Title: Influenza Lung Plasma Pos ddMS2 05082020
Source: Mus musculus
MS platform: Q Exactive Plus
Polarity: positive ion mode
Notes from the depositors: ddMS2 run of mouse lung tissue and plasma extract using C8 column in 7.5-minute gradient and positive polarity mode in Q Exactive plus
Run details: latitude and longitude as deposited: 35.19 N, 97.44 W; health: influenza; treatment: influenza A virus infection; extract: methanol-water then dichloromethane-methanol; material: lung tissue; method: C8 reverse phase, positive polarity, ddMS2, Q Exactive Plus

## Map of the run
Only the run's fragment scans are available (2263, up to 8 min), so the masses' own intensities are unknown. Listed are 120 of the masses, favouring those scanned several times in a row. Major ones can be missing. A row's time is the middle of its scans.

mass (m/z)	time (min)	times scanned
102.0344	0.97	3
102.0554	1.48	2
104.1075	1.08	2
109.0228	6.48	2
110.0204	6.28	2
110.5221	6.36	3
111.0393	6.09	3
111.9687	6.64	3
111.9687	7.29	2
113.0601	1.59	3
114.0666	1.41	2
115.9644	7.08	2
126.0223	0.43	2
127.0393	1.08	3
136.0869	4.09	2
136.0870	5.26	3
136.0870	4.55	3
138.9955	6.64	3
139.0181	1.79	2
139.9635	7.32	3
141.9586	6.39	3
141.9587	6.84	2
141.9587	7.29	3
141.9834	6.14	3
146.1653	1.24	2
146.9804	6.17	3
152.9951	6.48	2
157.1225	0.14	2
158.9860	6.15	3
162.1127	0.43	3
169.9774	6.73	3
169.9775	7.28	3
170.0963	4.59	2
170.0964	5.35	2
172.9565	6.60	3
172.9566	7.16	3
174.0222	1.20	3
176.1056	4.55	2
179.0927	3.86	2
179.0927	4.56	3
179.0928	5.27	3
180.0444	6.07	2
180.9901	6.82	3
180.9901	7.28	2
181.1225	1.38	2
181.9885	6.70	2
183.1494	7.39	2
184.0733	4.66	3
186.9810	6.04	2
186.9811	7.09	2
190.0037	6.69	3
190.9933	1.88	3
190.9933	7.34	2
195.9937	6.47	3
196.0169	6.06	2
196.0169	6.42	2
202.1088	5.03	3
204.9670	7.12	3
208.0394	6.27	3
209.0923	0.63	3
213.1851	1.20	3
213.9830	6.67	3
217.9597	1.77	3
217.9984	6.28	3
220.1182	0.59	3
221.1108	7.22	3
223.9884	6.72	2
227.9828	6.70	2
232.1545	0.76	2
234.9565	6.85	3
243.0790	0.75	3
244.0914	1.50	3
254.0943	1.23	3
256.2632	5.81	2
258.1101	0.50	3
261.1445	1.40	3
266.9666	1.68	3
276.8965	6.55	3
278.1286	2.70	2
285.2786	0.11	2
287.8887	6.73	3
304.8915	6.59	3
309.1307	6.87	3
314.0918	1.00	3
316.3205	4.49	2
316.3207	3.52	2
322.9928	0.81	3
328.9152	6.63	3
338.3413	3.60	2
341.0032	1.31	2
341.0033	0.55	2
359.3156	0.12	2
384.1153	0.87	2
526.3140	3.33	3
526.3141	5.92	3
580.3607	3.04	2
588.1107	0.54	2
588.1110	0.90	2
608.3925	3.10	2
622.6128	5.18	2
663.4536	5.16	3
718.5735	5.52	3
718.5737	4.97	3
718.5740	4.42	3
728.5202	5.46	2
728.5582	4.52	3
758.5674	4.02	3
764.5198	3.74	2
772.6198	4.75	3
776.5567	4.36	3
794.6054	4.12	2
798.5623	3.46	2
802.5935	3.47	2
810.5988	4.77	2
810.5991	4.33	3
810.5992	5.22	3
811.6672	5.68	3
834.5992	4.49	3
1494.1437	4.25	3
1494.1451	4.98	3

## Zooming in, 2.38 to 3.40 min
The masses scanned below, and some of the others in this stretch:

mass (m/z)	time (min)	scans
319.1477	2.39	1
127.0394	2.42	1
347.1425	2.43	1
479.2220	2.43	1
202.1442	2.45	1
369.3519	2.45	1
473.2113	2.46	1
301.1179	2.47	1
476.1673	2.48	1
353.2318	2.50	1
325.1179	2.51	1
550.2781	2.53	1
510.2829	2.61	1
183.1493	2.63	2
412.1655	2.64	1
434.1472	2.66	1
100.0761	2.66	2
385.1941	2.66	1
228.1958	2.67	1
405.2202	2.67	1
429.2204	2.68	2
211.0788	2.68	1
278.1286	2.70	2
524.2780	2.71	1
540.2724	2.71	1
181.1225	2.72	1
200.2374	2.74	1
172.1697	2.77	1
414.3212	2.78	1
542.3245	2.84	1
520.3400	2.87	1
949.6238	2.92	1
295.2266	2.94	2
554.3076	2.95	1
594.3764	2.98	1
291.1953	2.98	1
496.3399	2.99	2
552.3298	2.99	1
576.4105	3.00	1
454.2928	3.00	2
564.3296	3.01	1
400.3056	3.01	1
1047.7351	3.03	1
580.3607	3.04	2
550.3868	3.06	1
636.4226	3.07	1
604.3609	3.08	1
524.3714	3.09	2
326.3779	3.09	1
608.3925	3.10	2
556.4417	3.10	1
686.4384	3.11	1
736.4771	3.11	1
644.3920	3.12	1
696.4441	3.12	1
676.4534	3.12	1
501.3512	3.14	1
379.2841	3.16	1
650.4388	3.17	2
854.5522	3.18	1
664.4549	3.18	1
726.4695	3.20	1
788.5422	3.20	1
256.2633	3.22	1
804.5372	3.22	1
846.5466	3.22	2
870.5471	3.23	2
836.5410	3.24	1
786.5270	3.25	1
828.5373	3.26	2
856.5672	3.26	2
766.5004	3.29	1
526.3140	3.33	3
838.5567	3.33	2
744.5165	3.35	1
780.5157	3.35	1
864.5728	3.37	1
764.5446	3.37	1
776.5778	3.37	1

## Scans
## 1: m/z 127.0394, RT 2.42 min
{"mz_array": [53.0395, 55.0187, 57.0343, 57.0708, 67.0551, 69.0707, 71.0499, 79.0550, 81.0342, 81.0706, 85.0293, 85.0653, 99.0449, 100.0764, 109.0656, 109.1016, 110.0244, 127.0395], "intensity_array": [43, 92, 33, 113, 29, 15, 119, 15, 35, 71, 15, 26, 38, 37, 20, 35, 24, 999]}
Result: Precursor loses CO to 99.0449, C2H2O to 85.0293, CH2O2 to 81.0342, C2H2O3 to 53.0395. Low-mass fragments fit 99.0449 C5H7O2+, 85.0293 C4H5O2+, 81.0342 C5H5O+, 79.0550 C6H7+, 71.0499 C4H7O+, 67.0551 C5H7+, 57.0343 C3H5O+, 55.0187 C3H3O+, 53.0395 C4H5+. No confident formula. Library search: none.

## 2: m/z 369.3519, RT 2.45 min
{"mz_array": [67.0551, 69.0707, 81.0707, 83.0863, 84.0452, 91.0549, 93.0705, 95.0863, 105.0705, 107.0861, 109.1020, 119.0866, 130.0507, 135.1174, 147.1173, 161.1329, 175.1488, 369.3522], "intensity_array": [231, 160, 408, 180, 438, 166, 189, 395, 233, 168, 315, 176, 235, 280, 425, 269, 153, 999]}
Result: Composition C27H45+; not identified further. Estimated probability 1.00.
Annotated peaks:
- m/z 369.3522 C27H45+ (precursor)
- m/z 175.1488 C13H19+ (C14H26 lost)
- m/z 161.1329 C12H17+
- m/z 147.1173 C11H15+
- m/z 135.1174 C10H15+
- m/z 119.0866 C9H11+
- m/z 109.1020 C8H13+
- m/z 107.0861 C8H11+
- m/z 105.0705 C8H9+
- m/z 95.0863 C7H11+
- m/z 93.0705 C7H9+
- m/z 91.0549 C7H7+
- m/z 83.0863 C6H11+
- m/z 81.0707 C6H9+
- m/z 69.0707 C5H9+
- m/z 67.0551 C5H7+
Chance of each structure:
- Cholestan-3-One, CC(C)CCCC(C)C1CCC2C3CCC4CC(=O)CCC4(C)C3CCC12C as [M+H-H2O]+, p=18%
- 5-beta-cholestan-3-beta,6-beta-diol, CC(C)CCCC(C)C1CCC2C3CC(O)C4CC(O)CCC4(C)C3CCC12C as [M+H-2H2O]+, p=7%
- 5beta-cholestane-3alpha,7alpha-diol, CC(C)CCCC(C)C1CCC2C3C(O)CC4CC(O)CCC4(C)C3CCC12C as [M+H-2H2O]+, p=6%
- 5alpha-Hydroxycholesterol, CC(C)CCCC(C)C1CCC2C3CCC4(O)CC(O)CCC4(C)C3CCC12C as [M+H-2H2O]+, p=6%
- CC(C)CCCC(C)C1CCC2C3CCC4CC(O)CC(O)C4(C)C3CCC12C as [M+H-2H2O]+, p=5%
- something else, p=58%

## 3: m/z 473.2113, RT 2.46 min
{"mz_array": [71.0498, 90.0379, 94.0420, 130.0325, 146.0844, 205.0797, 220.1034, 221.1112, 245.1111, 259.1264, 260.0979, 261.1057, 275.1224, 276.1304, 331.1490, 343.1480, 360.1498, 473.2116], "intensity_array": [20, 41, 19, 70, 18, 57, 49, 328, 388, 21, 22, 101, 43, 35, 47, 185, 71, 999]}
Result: Low-mass fragments fit 71.0498 C4H7O+. Ranked ion formulas (unconfirmed): C25H33N2O5S+, score 0.13. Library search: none.

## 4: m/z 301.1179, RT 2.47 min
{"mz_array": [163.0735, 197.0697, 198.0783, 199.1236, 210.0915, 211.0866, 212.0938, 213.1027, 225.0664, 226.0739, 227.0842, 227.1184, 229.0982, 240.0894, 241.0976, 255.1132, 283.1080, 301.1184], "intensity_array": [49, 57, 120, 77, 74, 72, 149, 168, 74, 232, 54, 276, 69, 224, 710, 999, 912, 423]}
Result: Ion C16H17N2O4+, likely [M+H]+ of C16H16N2O4; structure open. Estimated probability 0.88.
Annotated peaks:
- m/z 301.1184 C16H17N2O4+ (precursor)
- m/z 255.1132 C15H15N2O2+ (CH2O2 lost)
- m/z 241.0976 C14H13N2O2+ (C2H4O2 lost)
- m/z 229.0982 C13H13N2O2+ (C3H4O2 lost)
- m/z 227.1184 C14H15N2O+ (C2H2O3 lost)
- m/z 225.0664 C13H9N2O2+ (C3H8O2 lost)
- m/z 213.1027 C13H13N2O+ (C3H4O3 lost)
- m/z 212.0938 C10H14NO4+ (C6H3N lost)
- m/z 199.1236 C13H15N2+ (C3H2O4 lost)
- m/z 198.0783 C9H12NO4+ (C7H5N lost)
Chance of each structure for C16H16N2O4 [M+H]+:
- C=CC1=C(C)C(=CC2=NC(=O)C(CCC(=O)O)=C2C)NC1=O, p=15%
- something else, p=85%

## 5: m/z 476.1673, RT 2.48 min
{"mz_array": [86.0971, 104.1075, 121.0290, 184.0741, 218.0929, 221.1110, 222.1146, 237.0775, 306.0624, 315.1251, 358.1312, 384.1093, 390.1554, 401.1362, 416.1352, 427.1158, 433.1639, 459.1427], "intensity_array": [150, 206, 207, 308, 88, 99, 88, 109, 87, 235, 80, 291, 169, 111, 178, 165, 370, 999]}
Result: Precursor loses NH3 to 459.1427, HNCO to 433.1639, C2H5NO2 to 401.1362. Ranked ion formulas (unconfirmed): C22H26N3O9+, score 0.58. Assuming C22H26N3O9+: fragments: 459.1427 C22H23N2O9+, 433.1639 C21H25N2O8+, 427.1158 C21H19N2O8+, 416.1352 C21H22NO8+, 401.1362 C20H21N2O7+, 390.1554 C20H24NO7+, 384.1093 C20H18NO7+, 358.1312 C19H20NO6+, 315.1251 C18H19O5+, 306.0624 C14H12NO7+, 237.0775 C12H13O5+, 222.1146 C12H16NO3+, 218.0929 C11H12N3O2+, 121.0290 C7H5O2+, 104.1075 C5H14NO+, 86.0971 C5H12N+. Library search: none.

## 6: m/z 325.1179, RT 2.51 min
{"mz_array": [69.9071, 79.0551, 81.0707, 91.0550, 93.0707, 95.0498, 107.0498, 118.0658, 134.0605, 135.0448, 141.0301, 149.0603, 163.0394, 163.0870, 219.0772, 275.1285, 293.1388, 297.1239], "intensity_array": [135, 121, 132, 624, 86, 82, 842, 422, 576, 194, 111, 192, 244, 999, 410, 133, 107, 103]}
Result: Ion C18H17N2O4+, likely [M+H]+ of C18H16N2O4; structure open. Estimated probability 0.87.
Annotated peaks:
- m/z 297.1239 C17H17N2O3+ (CO lost)
- m/z 219.0772 C11H11N2O3+ (C7H6O lost)
- m/z 163.0870 C9H11N2O+ (C9H6O3 lost)
- m/z 163.0394 C9H7O3+ (C9H10N2O lost)
- m/z 149.0603 C9H9O2+ (C9H8N2O2 lost)
- m/z 141.0301 C5H5N2O3+ (C13H12O lost)
- m/z 135.0448 C8H7O2+ (C10H10N2O2 lost)
- m/z 134.0605 C8H8NO+ (C10H9NO3 lost)
- m/z 118.0658 C8H8N+
- m/z 107.0498 C7H7O+
- m/z 95.0498 C6H7O+
- m/z 93.0707 C7H9+
- m/z 91.0550 C7H7+
- m/z 81.0707 C6H9+
- m/z 79.0551 C6H7+

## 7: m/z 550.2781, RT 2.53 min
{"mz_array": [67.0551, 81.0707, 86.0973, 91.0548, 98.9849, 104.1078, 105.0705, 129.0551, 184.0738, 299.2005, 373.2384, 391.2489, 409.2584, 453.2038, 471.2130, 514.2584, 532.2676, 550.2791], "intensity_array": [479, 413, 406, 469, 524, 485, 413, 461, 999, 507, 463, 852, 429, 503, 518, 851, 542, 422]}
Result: Precursor loses 2 H2O to 514.2584. Ranked ion formulas (unconfirmed): C25H45NO10P+, score 0.72; C30H41NNaO7+, score 0.28. The first would be C25H44NO10P as [M+H]+. Assuming C25H45NO10P+: assigned ions: 532.2676 C25H43NO9P+, 514.2584 C25H41NO8P+, 391.2489 C23H35O5+, 299.2005 C13H32O5P+, 184.0738 C5H15NO4P+, 129.0551 C6H9O3+, 105.0705 C8H9+, 104.1078 C5H14NO+, 98.9849 H4O4P+, 91.0548 C7H7+, 86.0973 C5H12N+, 81.0707 C6H9+, 67.0551 C5H7+. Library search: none.

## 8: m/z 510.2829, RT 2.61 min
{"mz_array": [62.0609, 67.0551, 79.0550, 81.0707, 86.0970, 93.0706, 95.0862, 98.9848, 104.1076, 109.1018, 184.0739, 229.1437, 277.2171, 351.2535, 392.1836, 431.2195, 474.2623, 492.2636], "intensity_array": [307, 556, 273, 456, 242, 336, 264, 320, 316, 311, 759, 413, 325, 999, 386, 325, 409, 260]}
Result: Ranked ion formulas (unconfirmed): C23H45NO9P+, score 0.71. The first would be C23H44NO9P as [M+H]+. Assuming C23H45NO9P+: peaks explained: 474.2623 C23H41NO7P+, 351.2535 C21H35O4+, 277.2171 C18H29O2+, 229.1437 C12H21O4+, 184.0739 C5H15NO4P+, 109.1018 C8H13+, 104.1076 C5H14NO+, 98.9848 H4O4P+, 95.0862 C7H11+, 93.0706 C7H9+, 86.0970 C5H12N+, 81.0707 C6H9+, 79.0550 C6H7+, 67.0551 C5H7+, 62.0609 C2H8NO+. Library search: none.

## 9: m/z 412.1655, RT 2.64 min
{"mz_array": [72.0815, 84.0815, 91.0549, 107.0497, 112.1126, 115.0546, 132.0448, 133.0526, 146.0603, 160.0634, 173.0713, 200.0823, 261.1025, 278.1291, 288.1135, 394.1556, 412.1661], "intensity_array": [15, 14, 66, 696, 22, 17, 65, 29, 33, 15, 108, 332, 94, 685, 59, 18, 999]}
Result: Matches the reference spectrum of Coelenteramide. Formula C25H21N3O3, ion [M+H]+, structure OC(Cc1ccc(O)cc1)=Nc1ncc(-c2ccc(O)cc2)nc1Cc1ccccc1.
Annotated peaks:
- m/z 412.1661 C25H22N3O3+ (precursor)
- m/z 394.1556 C25H20N3O2+ (H2O lost)
- m/z 261.1025 C17H13N2O+ from *c1ncc(-c2ccc(O)cc2)nc1Cc1ccccc1
- m/z 200.0823 C11H10N3O+
- m/z 107.0497 C7H7O+ hydroxybenzyl
- m/z 91.0549 C7H7+ benzyl/tropylium

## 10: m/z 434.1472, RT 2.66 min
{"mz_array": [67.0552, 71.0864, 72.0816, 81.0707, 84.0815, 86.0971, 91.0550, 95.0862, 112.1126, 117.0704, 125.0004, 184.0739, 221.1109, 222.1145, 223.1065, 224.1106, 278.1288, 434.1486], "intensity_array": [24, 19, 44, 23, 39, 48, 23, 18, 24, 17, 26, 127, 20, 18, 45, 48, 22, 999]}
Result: Elutes with scan 9, and the two masses fit one molecule, C25H21N3O3, as [M+H]+ there and [M+Na]+ here. Without that clue: Low-mass fragments fit 117.0704 C9H9+, 112.1126 C7H14N+, 95.0862 C7H11+, 91.0550 C7H7+, 86.0971 C5H12N+, 84.0815 C5H10N+, 81.0707 C6H9+, 72.0816 C4H10N+, 71.0864 C5H11+, 67.0552 C5H7+. No confident formula. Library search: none.

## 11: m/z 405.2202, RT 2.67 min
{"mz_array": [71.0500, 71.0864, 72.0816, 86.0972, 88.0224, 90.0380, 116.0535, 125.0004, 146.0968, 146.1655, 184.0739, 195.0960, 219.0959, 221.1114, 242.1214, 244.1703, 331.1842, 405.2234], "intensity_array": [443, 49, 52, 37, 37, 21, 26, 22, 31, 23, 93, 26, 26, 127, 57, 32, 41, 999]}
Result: Low-mass fragments fit 146.1655 C7H20N3+, 146.0968 C10H12N+, 86.0972 C5H12N+, 72.0816 C4H10N+, 71.0864 C5H11+, 71.0500 C4H7O+. Ranked ion formulas (unconfirmed): C22H33N2O3S+, score 0.26. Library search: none.

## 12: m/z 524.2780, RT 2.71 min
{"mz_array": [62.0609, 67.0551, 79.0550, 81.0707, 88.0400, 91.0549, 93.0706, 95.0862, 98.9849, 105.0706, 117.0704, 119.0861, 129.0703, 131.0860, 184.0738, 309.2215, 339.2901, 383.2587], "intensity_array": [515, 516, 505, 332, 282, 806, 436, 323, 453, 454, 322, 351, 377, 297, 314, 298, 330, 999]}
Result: Low-mass fragments fit 131.0860 C10H11+, 129.0703 C10H9+, 119.0861 C9H11+, 117.0704 C9H9+, 105.0706 C8H9+, 95.0862 C7H11+, 93.0706 C7H9+, 91.0549 C7H7+, 88.0400 C3H6NO2+, 81.0707 C6H9+, 79.0550 C6H7+, 67.0551 C5H7+, 62.0609 C2H8NO+. Ranked ion formulas (unconfirmed): C27H43NO7P+, score 0.50. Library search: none.

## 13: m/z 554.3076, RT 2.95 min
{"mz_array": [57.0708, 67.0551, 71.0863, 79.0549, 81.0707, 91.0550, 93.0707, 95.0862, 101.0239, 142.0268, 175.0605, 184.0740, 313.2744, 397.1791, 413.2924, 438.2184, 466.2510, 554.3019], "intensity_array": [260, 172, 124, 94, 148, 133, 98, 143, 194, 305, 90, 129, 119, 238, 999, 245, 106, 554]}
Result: Precursor loses C2H8NO4P to 413.2924. Low-mass fragments fit 101.0239 C4H5O3+, 95.0862 C7H11+, 93.0707 C7H9+, 91.0550 C7H7+, 81.0707 C6H9+, 79.0549 C6H7+, 71.0863 C5H11+, 67.0551 C5H7+, 57.0708 C4H9+. No confident formula. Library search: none.

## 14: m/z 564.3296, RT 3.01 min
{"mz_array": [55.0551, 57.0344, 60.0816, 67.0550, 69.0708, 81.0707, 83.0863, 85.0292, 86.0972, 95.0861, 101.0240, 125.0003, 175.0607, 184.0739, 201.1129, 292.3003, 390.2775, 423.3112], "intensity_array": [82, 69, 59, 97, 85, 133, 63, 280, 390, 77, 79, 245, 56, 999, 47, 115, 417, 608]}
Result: Best ion formula, uncertain: C27H51NO9P+. Estimated probability 0.76.
Annotated peaks:
- m/z 423.3112 C25H43O5+ (C2H8NO4P lost)
- m/z 390.2775 C20H41NO4P+ (C7H10O5 lost)
- m/z 292.3003 C20H38N+
- m/z 201.1129 C10H17O4+
- m/z 184.0739 C5H15NO4P+
- m/z 175.0607 C7H11O5+
- m/z 125.0003 C2H6O4P+
- m/z 101.0240 C4H5O3+
- m/z 95.0861 C7H11+
- m/z 86.0972 C5H12N+
- m/z 85.0292 C4H5O2+
- m/z 83.0863 C6H11+
- m/z 81.0707 C6H9+
- m/z 69.0708 C5H9+
- m/z 67.0550 C5H7+
- m/z 60.0816 C3H10N+
- m/z 57.0344 C3H5O+
- m/z 55.0551 C4H7+

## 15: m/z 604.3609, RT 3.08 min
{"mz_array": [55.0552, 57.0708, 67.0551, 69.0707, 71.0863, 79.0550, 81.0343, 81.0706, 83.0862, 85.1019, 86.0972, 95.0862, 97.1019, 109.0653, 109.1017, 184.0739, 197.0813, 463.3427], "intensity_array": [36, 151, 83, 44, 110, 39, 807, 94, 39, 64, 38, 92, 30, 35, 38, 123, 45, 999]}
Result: Best ion formula, uncertain: C30H55NO9P+. Estimated probability 0.79.
Annotated peaks:
- m/z 463.3427 C28H47O5+ (C2H8NO4P lost)
- m/z 197.0813 C10H13O4+
- m/z 184.0739 C5H15NO4P+
- m/z 95.0862 C7H11+
- m/z 85.1019 C6H13+
- m/z 81.0706 C6H9+
- m/z 81.0343 C5H5O+
- m/z 71.0863 C5H11+
- m/z 69.0707 C5H9+
- m/z 67.0551 C5H7+
- m/z 57.0708 C4H9+

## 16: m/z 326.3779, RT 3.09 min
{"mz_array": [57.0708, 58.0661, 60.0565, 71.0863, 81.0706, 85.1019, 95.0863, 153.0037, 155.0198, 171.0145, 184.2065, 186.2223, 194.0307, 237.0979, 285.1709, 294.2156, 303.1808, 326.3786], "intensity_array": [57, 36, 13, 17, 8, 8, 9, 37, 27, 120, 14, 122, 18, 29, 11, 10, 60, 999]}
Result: Best ion formula, uncertain: C22H48N+. This scan alone may not settle the call.

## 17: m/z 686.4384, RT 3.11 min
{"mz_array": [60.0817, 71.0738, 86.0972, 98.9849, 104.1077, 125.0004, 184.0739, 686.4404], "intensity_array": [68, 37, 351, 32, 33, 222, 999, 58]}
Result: Best ion formula, uncertain: C34H66NNaO9P+. Another ion of the same compound would help confirm this. Estimated probability 0.81.
Annotated peaks:
- m/z 686.4404 C34H66NNaO9P+ (precursor)
- m/z 86.0972 C5H12N+
- m/z 60.0817 C3H10N+

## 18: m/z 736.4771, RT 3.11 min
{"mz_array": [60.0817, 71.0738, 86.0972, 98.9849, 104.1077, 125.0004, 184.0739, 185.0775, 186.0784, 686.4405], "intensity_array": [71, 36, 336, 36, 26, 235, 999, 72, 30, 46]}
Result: Low-mass fragments fit 86.0972 C5H12N+, 60.0817 C3H10N+. No confident formula. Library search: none.

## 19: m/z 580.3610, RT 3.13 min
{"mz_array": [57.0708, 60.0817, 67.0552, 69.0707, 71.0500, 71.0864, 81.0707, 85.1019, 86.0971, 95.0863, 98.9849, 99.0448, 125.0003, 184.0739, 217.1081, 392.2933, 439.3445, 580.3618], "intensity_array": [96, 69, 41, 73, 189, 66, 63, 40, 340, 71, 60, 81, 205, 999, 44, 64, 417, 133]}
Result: Best ion formula, uncertain: C28H55NO9P+. Estimated probability 0.81.
Annotated peaks:
- m/z 580.3618 C28H55NO9P+ (precursor)
- m/z 439.3445 C26H47O5+ (C2H8NO4P lost)
- m/z 392.2933 C20H43NO4P+ (C8H12O5 lost)
- m/z 217.1081 C10H17O5+
- m/z 184.0739 C5H15NO4P+
- m/z 125.0003 C2H6O4P+
- m/z 99.0448 C5H7O2+
- m/z 98.9849 H4O4P+
- m/z 95.0863 C7H11+
- m/z 86.0971 C5H12N+
- m/z 85.1019 C6H13+
- m/z 81.0707 C6H9+
- m/z 71.0864 C5H11+
- m/z 71.0500 C4H7O+
- m/z 69.0707 C5H9+
- m/z 67.0552 C5H7+
- m/z 60.0817 C3H10N+
- m/z 57.0708 C4H9+

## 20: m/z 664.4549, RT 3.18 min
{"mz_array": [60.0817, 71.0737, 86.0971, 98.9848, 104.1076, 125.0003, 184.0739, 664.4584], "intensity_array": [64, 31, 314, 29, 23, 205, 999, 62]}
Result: Probably PC 26:1;O, C34H66NO9P, as [M+H]+. Estimated probability 0.78.
Annotated peaks:
- m/z 664.4584 C34H67NO9P+ (precursor)
- m/z 184.0739 C5H15NO4P+
- m/z 125.0003 C2H6O4P+
- m/z 86.0971 C5H12N+
- m/z 60.0817 C3H10N+

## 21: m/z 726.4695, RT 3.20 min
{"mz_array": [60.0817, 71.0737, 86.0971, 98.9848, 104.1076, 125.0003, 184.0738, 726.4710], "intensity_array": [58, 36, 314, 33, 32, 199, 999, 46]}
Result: Best ion formula, uncertain: C39H69NO9P+. Another ion of the same compound would help confirm this. Estimated probability 0.66.
Annotated peaks:
- m/z 726.4710 C39H69NO9P+ (precursor)
- m/z 184.0738 C5H15NO4P+
- m/z 125.0003 C2H6O4P+
- m/z 86.0971 C5H12N+
- m/z 60.0817 C3H10N+

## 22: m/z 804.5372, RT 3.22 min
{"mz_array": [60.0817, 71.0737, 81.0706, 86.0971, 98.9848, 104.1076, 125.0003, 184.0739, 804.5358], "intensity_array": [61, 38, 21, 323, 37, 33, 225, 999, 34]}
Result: Low-mass fragments fit 86.0971 C5H12N+, 60.0817 C3H10N+. No confident formula. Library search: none.

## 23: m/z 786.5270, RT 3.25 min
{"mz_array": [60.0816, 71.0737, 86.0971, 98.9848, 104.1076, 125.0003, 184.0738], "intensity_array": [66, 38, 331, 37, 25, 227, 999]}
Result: Probably PC 34:4;O2, C42H76NO10P, as [M+H]+. Estimated probability 0.80.
Annotated peaks:
- m/z 184.0738 C5H15NO4P+
- m/z 125.0003 C2H6O4P+
- m/z 86.0971 C5H12N+
- m/z 60.0816 C3H10N+

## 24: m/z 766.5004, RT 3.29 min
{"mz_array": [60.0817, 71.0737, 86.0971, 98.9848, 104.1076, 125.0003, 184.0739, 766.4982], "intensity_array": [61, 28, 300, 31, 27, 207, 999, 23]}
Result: A weak lead: PC 34:6;O, C42H72NO9P, [M+H]+. Estimated probability 0.67.
Annotated peaks:
- m/z 766.4982 C42H73NO9P+ (precursor)
- m/z 184.0739 C5H15NO4P+
- m/z 125.0003 C2H6O4P+
- m/z 86.0971 C5H12N+
- m/z 60.0817 C3H10N+

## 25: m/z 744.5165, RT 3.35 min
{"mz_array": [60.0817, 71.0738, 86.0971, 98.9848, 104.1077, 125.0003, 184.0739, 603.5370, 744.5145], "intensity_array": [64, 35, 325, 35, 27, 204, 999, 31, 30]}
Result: A weak lead: PC 32:3;O, C40H74NO9P, [M+H]+. Estimated probability 0.57.
Annotated peaks:
- m/z 744.5145 C40H75NO9P+ (precursor)
- m/z 184.0739 C5H15NO4P+
- m/z 125.0003 C2H6O4P+
- m/z 86.0971 C5H12N+
- m/z 60.0817 C3H10N+

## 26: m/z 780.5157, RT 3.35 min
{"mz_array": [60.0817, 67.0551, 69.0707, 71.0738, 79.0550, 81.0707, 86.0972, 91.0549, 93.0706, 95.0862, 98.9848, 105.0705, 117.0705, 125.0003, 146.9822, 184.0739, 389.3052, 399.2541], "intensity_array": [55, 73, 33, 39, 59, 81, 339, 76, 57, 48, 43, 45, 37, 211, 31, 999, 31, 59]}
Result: Low-mass fragments fit 93.0706 C7H9+, 91.0549 C7H7+, 86.0972 C5H12N+, 81.0707 C6H9+, 79.0550 C6H7+, 67.0551 C5H7+, 60.0817 C3H10N+. No confident formula. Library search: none.

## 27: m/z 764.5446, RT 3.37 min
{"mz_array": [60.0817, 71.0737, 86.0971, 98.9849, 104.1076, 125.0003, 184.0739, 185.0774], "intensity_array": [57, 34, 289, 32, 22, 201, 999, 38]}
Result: Best ion formula, uncertain: C40H79NO10P+. Estimated probability 0.59.
Annotated peaks:
- m/z 184.0739 C5H15NO4P+
- m/z 125.0003 C2H6O4P+
- m/z 86.0971 C5H12N+
- m/z 60.0817 C3H10N+

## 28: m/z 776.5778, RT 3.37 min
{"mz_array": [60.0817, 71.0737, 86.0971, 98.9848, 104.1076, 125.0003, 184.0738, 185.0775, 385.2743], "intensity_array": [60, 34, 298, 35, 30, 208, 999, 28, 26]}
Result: Ion C42H83NO9P+, likely [M+H]+ of C42H82NO9P; structure open. Estimated probability 0.85. Class: Glycerophospholipids.
Annotated peaks:
- m/z 184.0738 C5H15NO4P+
- m/z 125.0003 C2H6O4P+
- m/z 86.0971 C5H12N+
- m/z 60.0817 C3H10N+

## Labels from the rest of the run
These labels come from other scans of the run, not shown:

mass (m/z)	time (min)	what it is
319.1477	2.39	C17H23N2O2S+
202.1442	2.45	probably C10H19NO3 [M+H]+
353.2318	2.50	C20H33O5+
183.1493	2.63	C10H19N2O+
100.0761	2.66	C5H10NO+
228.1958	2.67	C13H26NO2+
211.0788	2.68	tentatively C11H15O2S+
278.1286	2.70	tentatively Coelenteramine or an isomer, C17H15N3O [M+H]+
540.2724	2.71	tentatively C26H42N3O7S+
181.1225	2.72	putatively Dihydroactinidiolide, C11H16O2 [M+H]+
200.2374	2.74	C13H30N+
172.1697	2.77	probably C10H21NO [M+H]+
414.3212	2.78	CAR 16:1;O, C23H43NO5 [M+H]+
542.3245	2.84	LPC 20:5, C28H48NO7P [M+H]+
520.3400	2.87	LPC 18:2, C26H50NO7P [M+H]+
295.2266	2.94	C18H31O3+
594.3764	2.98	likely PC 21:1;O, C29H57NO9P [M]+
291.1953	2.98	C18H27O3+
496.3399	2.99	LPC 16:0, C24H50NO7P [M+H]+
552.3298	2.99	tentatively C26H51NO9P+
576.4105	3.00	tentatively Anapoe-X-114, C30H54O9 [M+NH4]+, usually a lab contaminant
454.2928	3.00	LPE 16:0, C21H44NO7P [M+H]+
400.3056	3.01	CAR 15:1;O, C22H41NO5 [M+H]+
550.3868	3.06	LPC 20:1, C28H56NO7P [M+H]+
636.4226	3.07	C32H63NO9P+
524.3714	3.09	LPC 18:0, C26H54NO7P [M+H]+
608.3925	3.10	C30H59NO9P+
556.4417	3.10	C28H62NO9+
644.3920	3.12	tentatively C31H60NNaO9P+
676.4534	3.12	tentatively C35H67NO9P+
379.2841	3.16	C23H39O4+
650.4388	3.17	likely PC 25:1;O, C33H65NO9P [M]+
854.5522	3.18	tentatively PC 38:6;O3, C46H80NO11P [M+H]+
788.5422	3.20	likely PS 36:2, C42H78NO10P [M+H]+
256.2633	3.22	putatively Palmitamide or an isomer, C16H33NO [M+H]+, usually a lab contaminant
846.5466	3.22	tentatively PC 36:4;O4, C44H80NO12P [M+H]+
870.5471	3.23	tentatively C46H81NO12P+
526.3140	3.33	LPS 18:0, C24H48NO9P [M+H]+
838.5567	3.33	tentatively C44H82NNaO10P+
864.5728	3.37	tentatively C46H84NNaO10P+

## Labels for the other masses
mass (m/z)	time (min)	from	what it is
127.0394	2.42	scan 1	unlabelled
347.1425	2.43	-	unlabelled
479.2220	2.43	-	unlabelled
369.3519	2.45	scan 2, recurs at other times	C27H45+ (perhaps background, or a peak's tail)
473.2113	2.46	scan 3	unlabelled
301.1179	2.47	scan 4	probably C16H16N2O4 [M+H]+
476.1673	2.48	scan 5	unlabelled
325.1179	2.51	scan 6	probably C18H16N2O4 [M+H]+
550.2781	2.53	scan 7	unlabelled
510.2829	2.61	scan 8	unlabelled
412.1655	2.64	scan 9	putatively Coelenteramide, C25H21N3O3 [M+H]+
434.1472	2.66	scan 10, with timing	probably [M+Na]+ of the molecule that gives 412.1655 (putatively Coelenteramide)
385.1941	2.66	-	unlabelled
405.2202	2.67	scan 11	unlabelled
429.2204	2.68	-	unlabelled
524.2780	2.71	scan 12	unlabelled
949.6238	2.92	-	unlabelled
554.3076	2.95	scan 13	unlabelled
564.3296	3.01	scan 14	tentatively C27H51NO9P+
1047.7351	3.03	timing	probably [2M+H]+ of the molecule that gives 524.3714 (LPC 18:0)
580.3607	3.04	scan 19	tentatively C28H55NO9P+
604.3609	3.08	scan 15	tentatively C30H55NO9P+
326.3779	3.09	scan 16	tentatively C22H48N+
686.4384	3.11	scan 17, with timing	probably [M+Na]+ of the molecule that gives 664.4549 (likely PC 26:1;O)
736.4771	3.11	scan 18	unlabelled
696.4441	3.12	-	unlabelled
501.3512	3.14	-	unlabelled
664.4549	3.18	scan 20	likely PC 26:1;O, C34H66NO9P [M+H]+
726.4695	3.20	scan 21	tentatively C39H69NO9P+
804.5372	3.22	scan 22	unlabelled
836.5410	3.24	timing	probably [M+H-H2O]+ of the molecule that gives 854.5522 (tentatively PC 38:6;O3)
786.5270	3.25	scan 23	likely PC 34:4;O2, C42H76NO10P [M+H]+
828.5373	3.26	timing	probably [M+H-H2O]+ of the molecule that gives 846.5466 (tentatively PC 36:4;O4)
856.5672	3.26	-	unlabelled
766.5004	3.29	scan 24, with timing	tentatively PC 34:6;O, C42H72NO9P [M+H]+, though it may just be [M+Na]+ of the molecule that gives 744.5165 (tentatively PC 32:3;O)
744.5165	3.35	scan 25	tentatively PC 32:3;O, C40H74NO9P [M+H]+
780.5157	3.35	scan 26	unlabelled
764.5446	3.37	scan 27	tentatively C40H79NO10P+
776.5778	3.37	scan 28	probably C42H82NO9P [M+H]+

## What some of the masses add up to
- At 2.64 min, 2 masses probably come from one molecule, putatively Coelenteramide (C25H21N3O3): 412.1655 [M+H]+ and 434.1472 [M+Na]+.
- At 3.09 min, 2 masses probably come from one molecule, LPC 18:0 (C26H54NO7P): 524.3714 [M+H]+ and 1047.7351 [2M+H]+.
- At 3.18 min, 2 masses probably come from one molecule, tentatively PC 38:6;O3 (C46H80NO11P): 854.5522 [M+H]+ and 836.5410 [M+H-H2O]+.
- At 3.18 min, 2 masses probably come from one molecule, likely PC 26:1;O (C34H66NO9P): 664.4549 [M+H]+ and 686.4384 [M+Na]+.
- At 3.22 min, 2 masses probably come from one molecule, tentatively PC 36:4;O4 (C44H80NO12P): 846.5466 [M+H]+ and 828.5373 [M+H-H2O]+.